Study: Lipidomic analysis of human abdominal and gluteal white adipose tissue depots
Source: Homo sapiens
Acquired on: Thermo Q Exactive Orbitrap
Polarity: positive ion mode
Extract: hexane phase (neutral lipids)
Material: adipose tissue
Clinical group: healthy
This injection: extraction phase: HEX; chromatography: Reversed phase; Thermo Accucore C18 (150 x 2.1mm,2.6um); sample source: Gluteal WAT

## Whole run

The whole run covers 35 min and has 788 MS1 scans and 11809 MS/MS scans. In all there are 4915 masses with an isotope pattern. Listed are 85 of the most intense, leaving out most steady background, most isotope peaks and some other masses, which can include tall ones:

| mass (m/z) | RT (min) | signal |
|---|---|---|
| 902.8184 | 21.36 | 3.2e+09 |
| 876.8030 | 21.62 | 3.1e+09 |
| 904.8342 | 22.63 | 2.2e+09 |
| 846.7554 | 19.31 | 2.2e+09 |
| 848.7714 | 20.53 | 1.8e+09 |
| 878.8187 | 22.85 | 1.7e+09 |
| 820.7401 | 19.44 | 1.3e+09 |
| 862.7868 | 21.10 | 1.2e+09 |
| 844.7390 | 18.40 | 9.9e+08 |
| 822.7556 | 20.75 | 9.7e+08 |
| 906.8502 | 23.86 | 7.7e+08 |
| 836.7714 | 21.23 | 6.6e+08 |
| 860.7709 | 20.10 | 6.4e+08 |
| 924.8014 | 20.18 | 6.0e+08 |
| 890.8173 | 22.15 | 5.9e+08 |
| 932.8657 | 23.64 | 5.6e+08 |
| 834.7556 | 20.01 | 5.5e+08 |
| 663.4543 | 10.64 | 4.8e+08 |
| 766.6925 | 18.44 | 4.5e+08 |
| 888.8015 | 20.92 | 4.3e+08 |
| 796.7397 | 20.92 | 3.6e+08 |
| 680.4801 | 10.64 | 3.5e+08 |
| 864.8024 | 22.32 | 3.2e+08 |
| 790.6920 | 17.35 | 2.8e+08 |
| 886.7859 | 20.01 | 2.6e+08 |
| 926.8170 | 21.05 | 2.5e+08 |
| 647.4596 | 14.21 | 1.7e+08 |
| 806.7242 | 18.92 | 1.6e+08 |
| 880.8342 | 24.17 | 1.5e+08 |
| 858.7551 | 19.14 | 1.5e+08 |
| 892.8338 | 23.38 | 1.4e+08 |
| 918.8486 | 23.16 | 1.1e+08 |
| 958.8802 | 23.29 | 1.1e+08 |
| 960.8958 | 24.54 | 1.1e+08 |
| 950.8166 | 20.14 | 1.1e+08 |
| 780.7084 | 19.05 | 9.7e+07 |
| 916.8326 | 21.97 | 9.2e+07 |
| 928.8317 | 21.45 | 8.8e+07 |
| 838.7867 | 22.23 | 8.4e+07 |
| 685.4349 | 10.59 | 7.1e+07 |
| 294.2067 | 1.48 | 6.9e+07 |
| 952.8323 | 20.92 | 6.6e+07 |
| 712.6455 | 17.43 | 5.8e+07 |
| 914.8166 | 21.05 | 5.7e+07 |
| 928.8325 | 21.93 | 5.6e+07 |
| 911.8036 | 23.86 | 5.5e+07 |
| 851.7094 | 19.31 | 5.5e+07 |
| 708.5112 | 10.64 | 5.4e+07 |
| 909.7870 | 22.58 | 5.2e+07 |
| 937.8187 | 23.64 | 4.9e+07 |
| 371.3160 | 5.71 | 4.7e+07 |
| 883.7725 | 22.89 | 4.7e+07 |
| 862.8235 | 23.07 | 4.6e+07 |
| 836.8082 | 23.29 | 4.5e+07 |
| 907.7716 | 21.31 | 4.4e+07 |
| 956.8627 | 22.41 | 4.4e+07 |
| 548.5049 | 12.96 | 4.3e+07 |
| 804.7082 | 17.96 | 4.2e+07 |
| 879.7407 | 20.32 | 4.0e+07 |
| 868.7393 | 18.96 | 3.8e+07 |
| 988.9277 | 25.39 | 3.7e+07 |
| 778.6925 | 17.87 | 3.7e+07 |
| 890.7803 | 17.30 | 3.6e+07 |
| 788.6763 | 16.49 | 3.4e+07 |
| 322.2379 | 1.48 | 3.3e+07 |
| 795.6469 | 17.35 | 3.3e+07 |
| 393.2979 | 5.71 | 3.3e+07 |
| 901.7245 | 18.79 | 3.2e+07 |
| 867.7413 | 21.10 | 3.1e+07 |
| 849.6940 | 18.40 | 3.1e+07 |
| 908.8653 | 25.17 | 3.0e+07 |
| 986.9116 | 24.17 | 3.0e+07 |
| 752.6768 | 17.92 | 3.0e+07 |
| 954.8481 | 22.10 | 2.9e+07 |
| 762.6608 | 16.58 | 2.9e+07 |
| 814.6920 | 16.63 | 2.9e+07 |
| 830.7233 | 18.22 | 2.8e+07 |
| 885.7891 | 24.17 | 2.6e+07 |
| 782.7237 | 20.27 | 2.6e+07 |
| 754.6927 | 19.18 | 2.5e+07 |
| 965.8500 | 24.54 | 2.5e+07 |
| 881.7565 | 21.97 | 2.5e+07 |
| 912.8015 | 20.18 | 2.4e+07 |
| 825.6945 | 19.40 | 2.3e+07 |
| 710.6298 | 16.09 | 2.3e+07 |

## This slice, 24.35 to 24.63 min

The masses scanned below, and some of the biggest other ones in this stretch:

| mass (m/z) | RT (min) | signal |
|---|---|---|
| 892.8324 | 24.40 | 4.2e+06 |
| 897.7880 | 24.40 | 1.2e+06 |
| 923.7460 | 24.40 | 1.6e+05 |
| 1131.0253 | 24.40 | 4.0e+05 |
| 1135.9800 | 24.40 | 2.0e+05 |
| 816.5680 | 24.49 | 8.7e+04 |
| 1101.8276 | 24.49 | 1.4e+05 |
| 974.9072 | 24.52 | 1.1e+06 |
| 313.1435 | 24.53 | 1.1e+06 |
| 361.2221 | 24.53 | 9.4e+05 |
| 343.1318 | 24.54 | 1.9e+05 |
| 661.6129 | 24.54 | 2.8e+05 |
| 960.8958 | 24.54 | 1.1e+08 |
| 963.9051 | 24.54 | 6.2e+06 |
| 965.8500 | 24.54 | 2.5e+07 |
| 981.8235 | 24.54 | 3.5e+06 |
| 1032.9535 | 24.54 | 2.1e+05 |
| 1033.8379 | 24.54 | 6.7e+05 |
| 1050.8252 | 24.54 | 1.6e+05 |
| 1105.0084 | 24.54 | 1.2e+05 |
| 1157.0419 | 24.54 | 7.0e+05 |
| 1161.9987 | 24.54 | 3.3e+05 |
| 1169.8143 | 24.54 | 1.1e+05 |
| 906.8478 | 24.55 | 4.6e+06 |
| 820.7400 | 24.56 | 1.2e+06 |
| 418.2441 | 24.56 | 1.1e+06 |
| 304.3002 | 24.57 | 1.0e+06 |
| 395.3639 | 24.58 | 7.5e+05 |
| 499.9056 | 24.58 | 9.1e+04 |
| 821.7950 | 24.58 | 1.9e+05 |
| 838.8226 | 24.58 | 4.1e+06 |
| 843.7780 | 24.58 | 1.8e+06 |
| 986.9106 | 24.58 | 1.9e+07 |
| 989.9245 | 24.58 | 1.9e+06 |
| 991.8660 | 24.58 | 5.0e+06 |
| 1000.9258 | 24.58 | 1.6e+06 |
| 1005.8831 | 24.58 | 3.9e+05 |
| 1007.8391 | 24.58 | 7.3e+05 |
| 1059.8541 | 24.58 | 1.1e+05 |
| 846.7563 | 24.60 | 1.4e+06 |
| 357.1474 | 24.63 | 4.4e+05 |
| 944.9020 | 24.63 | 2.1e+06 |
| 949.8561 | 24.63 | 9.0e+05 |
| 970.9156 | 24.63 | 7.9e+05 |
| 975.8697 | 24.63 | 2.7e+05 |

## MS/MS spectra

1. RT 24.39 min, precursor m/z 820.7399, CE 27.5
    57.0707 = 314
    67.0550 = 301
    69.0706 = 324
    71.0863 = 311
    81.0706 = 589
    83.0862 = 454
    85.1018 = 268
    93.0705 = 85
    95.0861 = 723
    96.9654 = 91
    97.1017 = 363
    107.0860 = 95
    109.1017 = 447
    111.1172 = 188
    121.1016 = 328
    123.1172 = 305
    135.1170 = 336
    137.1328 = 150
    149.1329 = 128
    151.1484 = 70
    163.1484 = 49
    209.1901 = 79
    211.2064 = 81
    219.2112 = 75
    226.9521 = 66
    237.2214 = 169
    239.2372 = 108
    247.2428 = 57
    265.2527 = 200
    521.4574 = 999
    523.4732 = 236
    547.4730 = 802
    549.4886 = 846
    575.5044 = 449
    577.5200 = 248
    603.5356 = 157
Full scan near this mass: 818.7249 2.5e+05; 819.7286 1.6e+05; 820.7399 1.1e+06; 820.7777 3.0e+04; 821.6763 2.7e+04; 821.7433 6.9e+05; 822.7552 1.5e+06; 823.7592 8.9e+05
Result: [M+NH4]+ of TG 48:2, C51H94O6 (rule-based lipid annotation).
Fragment ions: 603.5356 = C39H71O4+ | 577.5200 = C37H69O4+ | 575.5044 = C37H67O4+ | 549.4886 = C35H65O4+ | 547.4730 = C35H63O4+ | 523.4732 = C33H63O4+ | 521.4574 = C33H61O4+ | 265.2527 = C18H33O+ | 247.2428 = C18H31+ | 239.2372 = C16H31O+ | 237.2214 = C16H29O+ | 219.2112 = C16H27+ | 211.2064 = C14H27O+ | 209.1901 = C14H25O+ | 163.1484 = C12H19+ | 151.1484 = C11H19+ | 137.1328 = C10H17+ | 111.1172 = C8H15+ | 109.1017 = C8H13+ | 107.0860 = C8H11+ | 97.1017 = C7H13+ | 95.0861 = C7H11+ | 93.0705 = C7H9+ | 85.1018 = C6H13+ | 83.0862 = C6H11+ | 81.0706 = C6H9+ | 71.0863 = C5H11+ | 69.0706 = C5H9+ | 67.0550 = C5H7+ | 57.0707 = C4H9+

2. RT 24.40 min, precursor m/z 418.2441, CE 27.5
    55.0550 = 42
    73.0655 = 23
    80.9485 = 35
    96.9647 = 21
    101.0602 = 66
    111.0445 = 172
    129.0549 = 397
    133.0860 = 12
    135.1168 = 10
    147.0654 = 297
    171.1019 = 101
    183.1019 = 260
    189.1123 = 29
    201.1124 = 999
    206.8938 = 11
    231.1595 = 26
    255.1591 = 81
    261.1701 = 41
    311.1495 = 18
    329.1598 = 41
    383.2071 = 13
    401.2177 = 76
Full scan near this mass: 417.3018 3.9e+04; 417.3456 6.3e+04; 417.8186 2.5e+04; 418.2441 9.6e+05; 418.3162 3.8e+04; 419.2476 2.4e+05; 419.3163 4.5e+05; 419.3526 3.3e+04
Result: Ion formula C20H36NO8+; adduct and structure open. Confidence 1.00.
Fragment ions: 401.2177 = C20H33O8+ (loss of NH3) | 329.1598 = C16H25O7+ (loss of C4H11NO) | 261.1701 = C13H25O5+ | 201.1124 = C10H17O4+ | 183.1019 = C10H15O3+ | 171.1019 = C9H15O3+ | 147.0654 = C6H11O4+ | 129.0549 = C6H9O3+ | 111.0445 = C6H7O2+ | 101.0602 = C5H9O2+ | 55.0550 = C4H7+

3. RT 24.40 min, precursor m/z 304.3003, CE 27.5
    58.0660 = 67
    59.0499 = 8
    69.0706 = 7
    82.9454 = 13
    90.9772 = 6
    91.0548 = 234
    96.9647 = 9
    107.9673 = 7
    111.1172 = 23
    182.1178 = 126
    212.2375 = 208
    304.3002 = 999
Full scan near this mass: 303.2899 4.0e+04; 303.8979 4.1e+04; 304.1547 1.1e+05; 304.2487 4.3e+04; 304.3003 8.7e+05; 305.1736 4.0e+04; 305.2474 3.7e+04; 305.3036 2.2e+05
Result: [M]+ of C21H38N: Benzododecinium, CCCCCCCCCCCC[N+](C)(C)Cc1ccccc1, or an isomer much like it. Confidence 0.99.
Fragment ions: 304.3002 = C21H38N+ precursor | 212.2375 = C14H30N+ (loss of C7H8) | 111.1172 = C8H15+ | 91.0548 = C7H7+ | 58.0660 = C3H8N+

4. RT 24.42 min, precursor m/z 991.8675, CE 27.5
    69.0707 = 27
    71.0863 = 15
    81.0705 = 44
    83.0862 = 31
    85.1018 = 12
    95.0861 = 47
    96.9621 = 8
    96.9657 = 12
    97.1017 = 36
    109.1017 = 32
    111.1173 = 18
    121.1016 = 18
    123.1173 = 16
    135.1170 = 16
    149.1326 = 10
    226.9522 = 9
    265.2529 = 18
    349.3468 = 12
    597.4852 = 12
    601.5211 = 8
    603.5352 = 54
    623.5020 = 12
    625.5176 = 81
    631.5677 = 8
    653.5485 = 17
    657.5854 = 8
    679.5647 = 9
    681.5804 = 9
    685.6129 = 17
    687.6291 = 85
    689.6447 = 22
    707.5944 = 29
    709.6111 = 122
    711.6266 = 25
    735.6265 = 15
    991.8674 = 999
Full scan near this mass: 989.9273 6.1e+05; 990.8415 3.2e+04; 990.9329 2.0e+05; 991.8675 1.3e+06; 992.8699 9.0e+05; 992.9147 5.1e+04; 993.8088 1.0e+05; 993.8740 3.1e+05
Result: Best ion formula, uncertain: C63H116NaO6+.
Fragment ions: 991.8674 = C63H116NaO6+ precursor | 709.6111 = C45H82NaO4+ | 685.6129 = C43H82NaO4+ | 681.5804 = C43H78NaO4+ | 679.5647 = C43H76NaO4+ | 657.5854 = C43H77O4+ | 653.5485 = C41H74NaO4+ | 625.5176 = C39H70NaO4+ | 623.5020 = C39H68NaO4+ | 349.3468 = C24H45O+ | 265.2529 = C18H33O+ | 111.1173 = C8H15+ | 109.1017 = C8H13+ | 97.1017 = C7H13+ | 95.0861 = C7H11+ | 85.1018 = C6H13+ | 83.0862 = C6H11+ | 81.0705 = C6H9+ | 71.0863 = C5H11+ | 69.0707 = C5H9+

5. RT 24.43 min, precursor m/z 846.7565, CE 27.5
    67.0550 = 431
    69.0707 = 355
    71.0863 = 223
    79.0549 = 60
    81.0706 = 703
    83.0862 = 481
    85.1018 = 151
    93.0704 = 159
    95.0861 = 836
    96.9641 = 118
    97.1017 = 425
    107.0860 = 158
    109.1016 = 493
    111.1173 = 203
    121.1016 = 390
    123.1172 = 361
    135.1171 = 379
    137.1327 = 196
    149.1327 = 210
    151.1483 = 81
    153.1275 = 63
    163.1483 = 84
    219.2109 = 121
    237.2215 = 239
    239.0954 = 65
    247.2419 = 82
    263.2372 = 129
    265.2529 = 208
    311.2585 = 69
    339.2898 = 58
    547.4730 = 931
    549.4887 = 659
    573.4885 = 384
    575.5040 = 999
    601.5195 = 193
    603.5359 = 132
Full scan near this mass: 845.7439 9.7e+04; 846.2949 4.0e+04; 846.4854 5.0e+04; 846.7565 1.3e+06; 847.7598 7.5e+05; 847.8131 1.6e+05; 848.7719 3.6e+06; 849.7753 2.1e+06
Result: triacylglycerol; TG 50:3; C53H96O6; [M+NH4]+.
Fragment ions: 603.5359 = C39H71O4+ | 601.5195 = C39H69O4+ | 575.5040 = C37H67O4+ | 573.4885 = C37H65O4+ | 549.4887 = C35H65O4+ | 547.4730 = C35H63O4+ | 339.2898 = C21H39O3+ | 311.2585 = C19H35O3+ | 265.2529 = C18H33O+ | 263.2372 = C18H31O+ | 237.2215 = C16H29O+ | 219.2109 = C16H27+ | 163.1483 = C12H19+ | 153.1275 = C10H17O+ | 151.1483 = C11H19+ | 137.1327 = C10H17+ | 111.1173 = C8H15+ | 109.1016 = C8H13+ | 107.0860 = C8H11+ | 97.1017 = C7H13+ | 95.0861 = C7H11+ | 93.0704 = C7H9+ | 85.1018 = C6H13+ | 83.0862 = C6H11+ | 81.0706 = C6H9+ | 79.0549 = C6H7+ | 71.0863 = C5H11+ | 69.0707 = C5H9+ | 67.0550 = C5H7+

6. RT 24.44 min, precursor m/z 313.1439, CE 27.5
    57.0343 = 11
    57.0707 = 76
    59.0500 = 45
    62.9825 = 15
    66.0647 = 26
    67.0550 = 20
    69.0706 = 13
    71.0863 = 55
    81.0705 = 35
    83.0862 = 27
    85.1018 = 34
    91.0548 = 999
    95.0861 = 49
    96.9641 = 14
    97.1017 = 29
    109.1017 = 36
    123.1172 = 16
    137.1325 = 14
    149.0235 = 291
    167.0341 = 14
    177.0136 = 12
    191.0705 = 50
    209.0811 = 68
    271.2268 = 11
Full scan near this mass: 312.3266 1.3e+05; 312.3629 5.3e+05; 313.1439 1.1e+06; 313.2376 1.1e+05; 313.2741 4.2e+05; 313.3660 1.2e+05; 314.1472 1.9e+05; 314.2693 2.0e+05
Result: [M+H]+ of C19H20O4: Benzyl butyl phthalate, CCCCOC(=O)c1ccccc1C(=O)OCc1ccccc1, or an isomer much like it. Confidence 0.91. Likely class: Benzene and substituted derivatives.
Fragment ions: 209.0811 = C11H13O4+ | 191.0705 = C11H11O3+ | 149.0235 = C8H5O3+ | 95.0861 = C7H11+ | 91.0548 = C7H7+ | 71.0863 = C5H11+ | 59.0500 = C3H7O+ | 57.0707 = C4H9+

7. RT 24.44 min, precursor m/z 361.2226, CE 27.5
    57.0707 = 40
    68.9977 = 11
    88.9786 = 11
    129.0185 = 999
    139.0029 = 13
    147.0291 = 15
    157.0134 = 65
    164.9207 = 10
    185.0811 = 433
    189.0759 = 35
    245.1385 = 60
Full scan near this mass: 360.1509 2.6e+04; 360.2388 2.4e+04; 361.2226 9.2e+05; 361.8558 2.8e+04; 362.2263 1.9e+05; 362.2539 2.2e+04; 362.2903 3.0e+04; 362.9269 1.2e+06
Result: Level 2: Tributyl citrate | C18H32O7 | [M+H]+ | CCCCOC(=O)CC(O)(CC(=O)OCCCC)C(=O)OCCCC. (Organic acids and derivatives > Carboxylic acids and derivatives).
Fragment ions: 185.0811 = C9H13O4+ | 157.0134 = C6H5O5+ | 129.0185 = C5H5O4+ | 68.9977 = C3HO2+ | 57.0707 = C4H9+ (*CCCC)

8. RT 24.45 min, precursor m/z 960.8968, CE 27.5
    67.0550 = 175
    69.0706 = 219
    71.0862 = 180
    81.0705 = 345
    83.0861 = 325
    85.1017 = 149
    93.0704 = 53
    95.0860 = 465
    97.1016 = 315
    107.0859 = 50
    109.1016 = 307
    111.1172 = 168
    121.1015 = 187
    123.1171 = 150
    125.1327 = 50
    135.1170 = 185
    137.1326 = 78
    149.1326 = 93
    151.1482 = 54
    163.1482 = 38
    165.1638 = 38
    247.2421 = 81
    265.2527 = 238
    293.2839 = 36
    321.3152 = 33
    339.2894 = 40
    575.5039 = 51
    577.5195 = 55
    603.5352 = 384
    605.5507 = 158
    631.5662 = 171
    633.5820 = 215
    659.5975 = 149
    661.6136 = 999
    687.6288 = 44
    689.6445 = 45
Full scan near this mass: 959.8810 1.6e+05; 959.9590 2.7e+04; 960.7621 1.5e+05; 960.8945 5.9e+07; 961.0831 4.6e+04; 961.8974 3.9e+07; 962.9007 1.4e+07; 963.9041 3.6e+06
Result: [M+NH4]+ of TG 58:2, C61H114O6 (rule-based lipid annotation). Only the total of carbons and double bonds is known.
Fragment ions: 661.6136 = C43H81O4+ | 603.5352 = C39H71O4+ | 577.5195 = C37H69O4+ | 575.5039 = C37H67O4+ | 247.2421 = C18H31+ | 151.1482 = C11H19+ | 137.1326 = C10H17+ | 125.1327 = C9H17+ | 111.1172 = C8H15+ | 109.1016 = C8H13+ | 107.0859 = C8H11+ | 97.1016 = C7H13+ | 95.0860 = C7H11+ | 93.0704 = C7H9+ | 85.1017 = C6H13+ | 83.0861 = C6H11+ | 81.0705 = C6H9+ | 71.0862 = C5H11+ | 69.0706 = C5H9+ | 67.0550 = C5H7+

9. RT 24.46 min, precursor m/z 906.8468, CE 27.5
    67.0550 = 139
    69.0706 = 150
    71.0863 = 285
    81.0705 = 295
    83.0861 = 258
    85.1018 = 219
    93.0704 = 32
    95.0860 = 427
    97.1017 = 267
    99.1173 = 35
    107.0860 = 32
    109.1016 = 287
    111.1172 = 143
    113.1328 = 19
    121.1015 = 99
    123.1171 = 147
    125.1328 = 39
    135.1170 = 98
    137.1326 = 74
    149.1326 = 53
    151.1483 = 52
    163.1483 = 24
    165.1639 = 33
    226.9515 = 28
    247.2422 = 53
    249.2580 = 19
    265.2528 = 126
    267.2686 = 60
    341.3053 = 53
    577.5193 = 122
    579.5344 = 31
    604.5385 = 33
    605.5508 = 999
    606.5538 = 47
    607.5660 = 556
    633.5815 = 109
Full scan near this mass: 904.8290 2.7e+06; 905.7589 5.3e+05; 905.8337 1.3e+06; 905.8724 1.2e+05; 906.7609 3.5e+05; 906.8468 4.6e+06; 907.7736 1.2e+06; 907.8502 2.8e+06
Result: Lipid: TG 54:1 (C57H108O6, [M+NH4]+).
Fragment ions: 605.5508 = C39H73O4+ | 341.3053 = C21H41O3+ | 267.2686 = C18H35O+ | 265.2528 = C18H33O+ | 247.2422 = C18H31+ | 151.1483 = C11H19+ | 137.1326 = C10H17+ | 111.1172 = C8H15+ | 109.1016 = C8H13+ | 97.1017 = C7H13+ | 95.0860 = C7H11+ | 85.1018 = C6H13+ | 83.0861 = C6H11+ | 81.0705 = C6H9+ | 71.0863 = C5H11+ | 69.0706 = C5H9+ | 67.0550 = C5H7+

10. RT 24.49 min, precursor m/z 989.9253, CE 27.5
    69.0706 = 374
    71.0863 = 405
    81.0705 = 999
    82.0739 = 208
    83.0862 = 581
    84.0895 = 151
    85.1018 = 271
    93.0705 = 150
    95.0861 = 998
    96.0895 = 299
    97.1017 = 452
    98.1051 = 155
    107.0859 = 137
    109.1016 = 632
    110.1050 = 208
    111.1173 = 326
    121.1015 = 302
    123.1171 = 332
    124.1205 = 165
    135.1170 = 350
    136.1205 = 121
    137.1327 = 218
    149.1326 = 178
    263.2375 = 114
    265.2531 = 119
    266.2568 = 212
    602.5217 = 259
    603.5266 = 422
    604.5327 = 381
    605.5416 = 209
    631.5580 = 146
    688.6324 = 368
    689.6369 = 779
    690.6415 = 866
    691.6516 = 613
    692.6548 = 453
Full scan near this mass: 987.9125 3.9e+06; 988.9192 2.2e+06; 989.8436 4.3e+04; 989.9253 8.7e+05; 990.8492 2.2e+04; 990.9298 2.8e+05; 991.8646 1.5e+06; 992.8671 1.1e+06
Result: Ion formula C62H121N2O6+; adduct and structure open. This ion alone may not settle the call. Confidence 0.96.
Fragment ions: 690.6415 = C44H84NO4+ | 689.6369 = C44H83NO4+• | 631.5580 = C40H73NO4+• | 605.5416 = C38H71NO4+• | 604.5327 = C38H70NO4+ | 603.5266 = C38H69NO4+• | 265.2531 = C18H33O+ | 263.2375 = C18H31O+ | 137.1327 = C10H17+ | 111.1173 = C8H15+ | 109.1016 = C8H13+ | 107.0859 = C8H11+ | 97.1017 = C7H13+ | 95.0861 = C7H11+ | 93.0705 = C7H9+ | 85.1018 = C6H13+ | 83.0862 = C6H11+ | 81.0705 = C6H9+ | 71.0863 = C5H11+ | 69.0706 = C5H9+

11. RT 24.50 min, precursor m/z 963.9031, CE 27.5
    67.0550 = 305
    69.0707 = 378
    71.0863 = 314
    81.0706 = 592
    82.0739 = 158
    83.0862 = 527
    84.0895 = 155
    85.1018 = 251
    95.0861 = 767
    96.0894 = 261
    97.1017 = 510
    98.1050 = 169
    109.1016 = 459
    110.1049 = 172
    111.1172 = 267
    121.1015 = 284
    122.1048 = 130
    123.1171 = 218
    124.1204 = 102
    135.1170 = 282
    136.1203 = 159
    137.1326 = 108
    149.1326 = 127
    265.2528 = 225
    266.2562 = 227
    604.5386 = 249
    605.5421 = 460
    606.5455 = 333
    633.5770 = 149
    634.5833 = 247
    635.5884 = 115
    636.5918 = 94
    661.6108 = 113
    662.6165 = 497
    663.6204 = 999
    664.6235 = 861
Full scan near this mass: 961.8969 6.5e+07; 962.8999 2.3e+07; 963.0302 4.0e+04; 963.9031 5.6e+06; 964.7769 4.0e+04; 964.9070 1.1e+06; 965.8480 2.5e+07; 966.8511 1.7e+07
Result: Ion formula C60H119N2O6+; adduct and structure open. This ion alone may not settle the call. Confidence 0.96.
Fragment ions: 661.6108 = C38H81N2O6+ | 605.5421 = C38H71NO4+• | 265.2528 = C18H33O+ | 137.1326 = C10H17+ | 111.1172 = C8H15+ | 109.1016 = C8H13+ | 97.1017 = C7H13+ | 95.0861 = C7H11+ | 85.1018 = C6H13+ | 83.0862 = C6H11+ | 81.0706 = C6H9+ | 71.0863 = C5H11+ | 69.0707 = C5H9+ | 67.0550 = C5H7+

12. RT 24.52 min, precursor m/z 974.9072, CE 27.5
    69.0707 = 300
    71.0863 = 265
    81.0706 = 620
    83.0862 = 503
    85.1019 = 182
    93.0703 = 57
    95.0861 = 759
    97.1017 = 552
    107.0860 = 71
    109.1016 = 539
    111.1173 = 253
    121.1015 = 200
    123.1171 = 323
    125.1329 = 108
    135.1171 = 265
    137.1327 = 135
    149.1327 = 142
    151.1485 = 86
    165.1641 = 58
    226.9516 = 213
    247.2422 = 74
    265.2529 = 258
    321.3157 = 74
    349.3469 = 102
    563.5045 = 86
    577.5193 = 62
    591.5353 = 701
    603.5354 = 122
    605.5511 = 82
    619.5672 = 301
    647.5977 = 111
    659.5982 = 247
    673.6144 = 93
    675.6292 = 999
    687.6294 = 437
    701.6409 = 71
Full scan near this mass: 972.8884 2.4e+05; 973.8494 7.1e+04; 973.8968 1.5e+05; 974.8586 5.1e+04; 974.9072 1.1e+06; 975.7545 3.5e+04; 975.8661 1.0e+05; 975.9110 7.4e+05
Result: C62H120NO6+; most likely C62H116O6 as [M+NH4]+. No structure assigned. Confidence 0.99. Likely class: Glycerolipids.
Fragment ions: 687.6294 = C45H83O4+ | 675.6292 = C44H83O4+ | 673.6144 = C44H81O4+ | 659.5982 = C43H79O4+ | 619.5672 = C40H75O4+ | 605.5511 = C39H73O4+ | 603.5354 = C39H71O4+ | 591.5353 = C38H71O4+ | 563.5045 = C36H67O4+ | 349.3469 = C24H45O+ | 321.3157 = C22H41O+ | 265.2529 = C18H33O+ | 247.2422 = C18H31+ | 165.1641 = C12H21+ | 151.1485 = C11H19+ | 137.1327 = C10H17+ | 125.1329 = C9H17+ | 111.1173 = C8H15+ | 109.1016 = C8H13+ | 107.0860 = C8H11+ | 97.1017 = C7H13+ | 95.0861 = C7H11+ | 93.0703 = C7H9+ | 85.1019 = C6H13+ | 83.0862 = C6H11+ | 81.0706 = C6H9+ | 71.0863 = C5H11+ | 69.0707 = C5H9+

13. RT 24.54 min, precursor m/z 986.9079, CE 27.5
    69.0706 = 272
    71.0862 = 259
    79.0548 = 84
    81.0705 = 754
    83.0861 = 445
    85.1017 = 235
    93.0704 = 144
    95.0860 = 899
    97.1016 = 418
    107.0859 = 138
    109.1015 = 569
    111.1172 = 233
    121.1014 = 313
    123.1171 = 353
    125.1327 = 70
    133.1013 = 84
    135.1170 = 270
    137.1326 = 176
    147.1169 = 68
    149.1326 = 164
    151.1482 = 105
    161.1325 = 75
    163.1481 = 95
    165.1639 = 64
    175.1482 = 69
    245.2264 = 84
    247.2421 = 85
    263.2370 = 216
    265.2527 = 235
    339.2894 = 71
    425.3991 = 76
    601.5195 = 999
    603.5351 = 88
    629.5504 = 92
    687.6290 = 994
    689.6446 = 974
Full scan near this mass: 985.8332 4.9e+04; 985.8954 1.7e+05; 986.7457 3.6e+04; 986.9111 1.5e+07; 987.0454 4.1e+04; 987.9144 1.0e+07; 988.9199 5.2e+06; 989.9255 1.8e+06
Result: Appears at about the same time as scan 4, and the two masses fit one molecule, C63H116O6, as [M+Na]+ there and [M+NH4]+ here. [M+NH4]+ of TG 60:3, C63H116O6 (rule-based lipid annotation).
Fragment ions: 601.5195 = C39H69O4+ | 175.1482 = C13H19+ | 165.1639 = C12H21+ | 163.1481 = C12H19+ | 161.1325 = C12H17+ | 151.1482 = C11H19+ | 147.1169 = C11H15+ | 137.1326 = C10H17+ | 133.1013 = C10H13+ | 125.1327 = C9H17+ | 111.1172 = C8H15+ | 109.1015 = C8H13+ | 107.0859 = C8H11+ | 97.1016 = C7H13+ | 95.0860 = C7H11+ | 93.0704 = C7H9+ | 85.1017 = C6H13+ | 83.0861 = C6H11+ | 81.0705 = C6H9+ | 79.0548 = C6H7+ | 71.0862 = C5H11+ | 69.0706 = C5H9+

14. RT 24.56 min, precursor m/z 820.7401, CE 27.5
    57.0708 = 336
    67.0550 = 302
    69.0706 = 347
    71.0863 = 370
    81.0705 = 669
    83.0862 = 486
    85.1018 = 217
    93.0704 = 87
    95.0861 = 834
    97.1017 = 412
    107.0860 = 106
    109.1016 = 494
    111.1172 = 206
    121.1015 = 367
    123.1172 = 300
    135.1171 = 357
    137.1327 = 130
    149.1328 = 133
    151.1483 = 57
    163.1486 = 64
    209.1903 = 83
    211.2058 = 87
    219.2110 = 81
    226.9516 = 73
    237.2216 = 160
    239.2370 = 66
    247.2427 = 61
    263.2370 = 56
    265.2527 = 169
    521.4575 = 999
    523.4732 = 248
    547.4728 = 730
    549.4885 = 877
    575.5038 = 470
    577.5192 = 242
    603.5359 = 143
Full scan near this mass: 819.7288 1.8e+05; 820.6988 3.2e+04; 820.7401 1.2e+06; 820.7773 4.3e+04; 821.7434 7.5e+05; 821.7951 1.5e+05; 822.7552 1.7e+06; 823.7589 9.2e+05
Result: [M+NH4]+ of TG 48:2, C51H94O6 (rule-based lipid annotation). Sum composition; the individual chains are not resolved.
Fragment ions: 603.5359 = C39H71O4+ | 575.5038 = C37H67O4+ | 549.4885 = C35H65O4+ | 547.4728 = C35H63O4+ | 523.4732 = C33H63O4+ | 521.4575 = C33H61O4+ | 247.2427 = C18H31+ | 239.2370 = C16H31O+ | 237.2216 = C16H29O+ | 219.2110 = C16H27+ | 211.2058 = C14H27O+ | 209.1903 = C14H25O+ | 163.1486 = C12H19+ | 151.1483 = C11H19+ | 137.1327 = C10H17+ | 111.1172 = C8H15+ | 109.1016 = C8H13+ | 107.0860 = C8H11+ | 97.1017 = C7H13+ | 95.0861 = C7H11+ | 93.0704 = C7H9+ | 85.1018 = C6H13+ | 83.0862 = C6H11+ | 81.0705 = C6H9+ | 71.0863 = C5H11+ | 69.0706 = C5H9+ | 67.0550 = C5H7+ | 57.0708 = C4H9+

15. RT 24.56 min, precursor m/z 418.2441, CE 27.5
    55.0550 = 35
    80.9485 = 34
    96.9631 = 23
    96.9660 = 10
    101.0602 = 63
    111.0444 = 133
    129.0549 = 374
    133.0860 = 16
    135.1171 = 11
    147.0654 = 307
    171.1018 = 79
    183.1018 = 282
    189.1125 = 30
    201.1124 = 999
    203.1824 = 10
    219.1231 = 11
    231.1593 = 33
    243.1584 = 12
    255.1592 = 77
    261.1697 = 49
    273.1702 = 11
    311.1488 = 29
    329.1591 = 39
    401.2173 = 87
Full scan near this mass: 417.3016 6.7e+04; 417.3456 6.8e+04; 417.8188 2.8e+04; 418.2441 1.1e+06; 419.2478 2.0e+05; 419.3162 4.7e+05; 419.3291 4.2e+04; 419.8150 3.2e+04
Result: Ion formula C20H36NO8+; adduct and structure open. Confidence 1.00.
Fragment ions: 401.2173 = C20H33O8+ (loss of NH3) | 201.1124 = C10H17O4+ | 183.1018 = C10H15O3+ | 171.1018 = C9H15O3+ | 147.0654 = C6H11O4+ | 129.0549 = C6H9O3+ | 111.0444 = C6H7O2+ | 101.0602 = C5H9O2+

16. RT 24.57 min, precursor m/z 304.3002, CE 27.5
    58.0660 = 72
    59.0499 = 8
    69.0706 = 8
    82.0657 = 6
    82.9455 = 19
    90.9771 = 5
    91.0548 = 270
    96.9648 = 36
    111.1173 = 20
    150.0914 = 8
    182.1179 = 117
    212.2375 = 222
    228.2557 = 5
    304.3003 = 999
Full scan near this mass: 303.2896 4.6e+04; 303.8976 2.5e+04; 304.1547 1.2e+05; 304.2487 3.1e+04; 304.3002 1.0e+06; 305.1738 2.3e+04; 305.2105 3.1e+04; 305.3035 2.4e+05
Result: [M]+ of C21H38N: Benzododecinium, CCCCCCCCCCCC[N+](C)(C)Cc1ccccc1, or an isomer much like it. Confidence 0.99. Likely class: Benzene and substituted derivatives.
Fragment ions: 304.3003 = C21H38N+ precursor | 212.2375 = C14H30N+ (loss of C7H8) | 111.1173 = C8H15+ | 91.0548 = C7H7+ | 58.0660 = C3H8N+

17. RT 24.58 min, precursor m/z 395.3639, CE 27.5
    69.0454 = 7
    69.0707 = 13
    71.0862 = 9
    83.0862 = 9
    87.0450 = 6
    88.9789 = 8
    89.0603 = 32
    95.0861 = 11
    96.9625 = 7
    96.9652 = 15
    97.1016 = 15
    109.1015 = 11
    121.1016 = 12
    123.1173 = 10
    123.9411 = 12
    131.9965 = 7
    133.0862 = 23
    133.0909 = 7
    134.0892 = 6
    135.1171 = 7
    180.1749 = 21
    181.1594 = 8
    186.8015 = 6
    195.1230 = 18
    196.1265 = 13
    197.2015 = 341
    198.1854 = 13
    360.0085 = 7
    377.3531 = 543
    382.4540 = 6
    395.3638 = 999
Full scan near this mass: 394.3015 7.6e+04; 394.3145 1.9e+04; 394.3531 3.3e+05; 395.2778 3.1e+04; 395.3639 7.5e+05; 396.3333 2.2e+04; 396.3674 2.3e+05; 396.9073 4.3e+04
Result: Best ion formula, uncertain: C24H47N2O2+. Confidence 0.78.
Fragment ions: 395.3638 = C24H47N2O2+ precursor | 377.3531 = C24H45N2O+ (loss of H2O) | 197.2015 = C12H25N2+

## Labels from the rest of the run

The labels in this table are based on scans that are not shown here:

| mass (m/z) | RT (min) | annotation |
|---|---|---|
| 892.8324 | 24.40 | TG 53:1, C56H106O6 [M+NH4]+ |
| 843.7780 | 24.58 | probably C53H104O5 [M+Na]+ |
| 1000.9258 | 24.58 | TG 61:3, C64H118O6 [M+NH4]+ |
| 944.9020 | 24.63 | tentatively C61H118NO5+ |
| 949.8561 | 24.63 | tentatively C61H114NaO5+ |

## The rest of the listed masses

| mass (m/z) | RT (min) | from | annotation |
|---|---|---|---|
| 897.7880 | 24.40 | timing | probably [M+Na]+ of the molecule that gives 892.8324 (TG 53:1) |
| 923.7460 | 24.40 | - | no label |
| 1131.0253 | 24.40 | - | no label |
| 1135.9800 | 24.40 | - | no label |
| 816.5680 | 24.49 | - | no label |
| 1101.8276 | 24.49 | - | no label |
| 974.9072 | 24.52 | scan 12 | probably C62H116O6 [M+NH4]+ |
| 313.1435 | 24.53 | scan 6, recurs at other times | Benzyl butyl phthalate or an isomer, C19H20O4 [M+H]+, usually a lab contaminant (perhaps background, or a peak's tail) |
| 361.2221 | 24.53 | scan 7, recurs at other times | putatively Tributyl citrate, C18H32O7 [M+H]+, usually a lab contaminant (perhaps background, or a peak's tail) |
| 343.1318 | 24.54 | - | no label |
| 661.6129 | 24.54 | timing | probably an in-source fragment of the molecule that gives 960.8958 (TG 58:2) |
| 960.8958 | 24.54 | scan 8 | TG 58:2, C61H114O6 [M+NH4]+ |
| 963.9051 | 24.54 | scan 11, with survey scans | probably an isotope peak of 960.8958, and not the ion that its scan alone suggests |
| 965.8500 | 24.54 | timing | probably [M+Na]+ of the molecule that gives 960.8958 (TG 58:2) |
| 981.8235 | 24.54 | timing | probably [M+K]+ of the molecule that gives 960.8958 (TG 58:2) |
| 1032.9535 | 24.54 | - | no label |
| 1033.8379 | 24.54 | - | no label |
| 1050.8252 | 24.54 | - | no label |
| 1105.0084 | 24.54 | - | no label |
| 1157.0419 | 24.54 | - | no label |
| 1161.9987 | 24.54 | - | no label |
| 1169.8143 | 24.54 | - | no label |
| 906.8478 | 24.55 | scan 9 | TG 54:1, C57H108O6 [M+NH4]+ |
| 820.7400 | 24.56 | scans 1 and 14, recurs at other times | TG 48:2, C51H94O6 [M+NH4]+ (perhaps background, or a peak's tail) |
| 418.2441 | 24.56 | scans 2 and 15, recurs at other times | C20H36NO8+ (perhaps background, or a peak's tail) |
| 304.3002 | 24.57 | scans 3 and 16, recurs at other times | Benzododecinium or an isomer, C21H38N [M]+, usually a lab contaminant (perhaps background, or a peak's tail) |
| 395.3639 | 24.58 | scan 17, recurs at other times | tentatively C24H47N2O2+ (perhaps background, or a peak's tail) |
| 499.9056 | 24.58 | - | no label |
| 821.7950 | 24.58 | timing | probably [M+H]+ of the molecule that gives 843.7780 (C53H104O5) |
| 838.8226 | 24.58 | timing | probably [M+NH4]+ of the molecule that gives 843.7780 (C53H104O5) |
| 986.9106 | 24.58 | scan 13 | TG 60:3, C63H116O6 [M+NH4]+ |
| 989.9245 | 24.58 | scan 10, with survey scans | probably an isotope peak of 986.9106, and not the ion that its scan alone suggests |
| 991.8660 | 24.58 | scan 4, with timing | probably [M+Na]+ of the molecule that gives 986.9106 (TG 60:3) |
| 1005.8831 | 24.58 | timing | probably [M+Na]+ of the molecule that gives 1000.9258 (TG 61:3) |
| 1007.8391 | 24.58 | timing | probably [M+K]+ of the molecule that gives 986.9106 (TG 60:3) |
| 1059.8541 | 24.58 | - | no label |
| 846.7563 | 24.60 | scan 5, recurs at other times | TG 50:3, C53H96O6 [M+NH4]+ (perhaps background, or a peak's tail) |
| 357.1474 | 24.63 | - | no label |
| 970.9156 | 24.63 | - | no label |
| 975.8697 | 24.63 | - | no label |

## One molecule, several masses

- At 24.40 min, 2 masses probably come from one molecule, TG 53:1 (C56H106O6): 892.8324 [M+NH4]+ and 897.7880 [M+Na]+.
- At 24.54 min, 4 masses probably come from one molecule, TG 58:2 (C61H114O6): 960.8958 [M+NH4]+, 965.8500 [M+Na]+, 981.8235 [M+K]+ and 661.6129 fragment.
- At 24.58 min, 3 masses probably come from one molecule, TG 60:3 (C63H116O6): 986.9106 [M+NH4]+, 991.8660 [M+Na]+ and 1007.8391 [M+K]+.
- At 24.58 min, 2 masses probably come from one molecule, TG 61:3 (C64H118O6): 1000.9258 [M+NH4]+ and 1005.8831 [M+Na]+.
- At 24.58 min, 3 masses probably come from one molecule, C53H104O5: 843.7780 [M+Na]+, 821.7950 [M+H]+ and 838.8226 [M+NH4]+.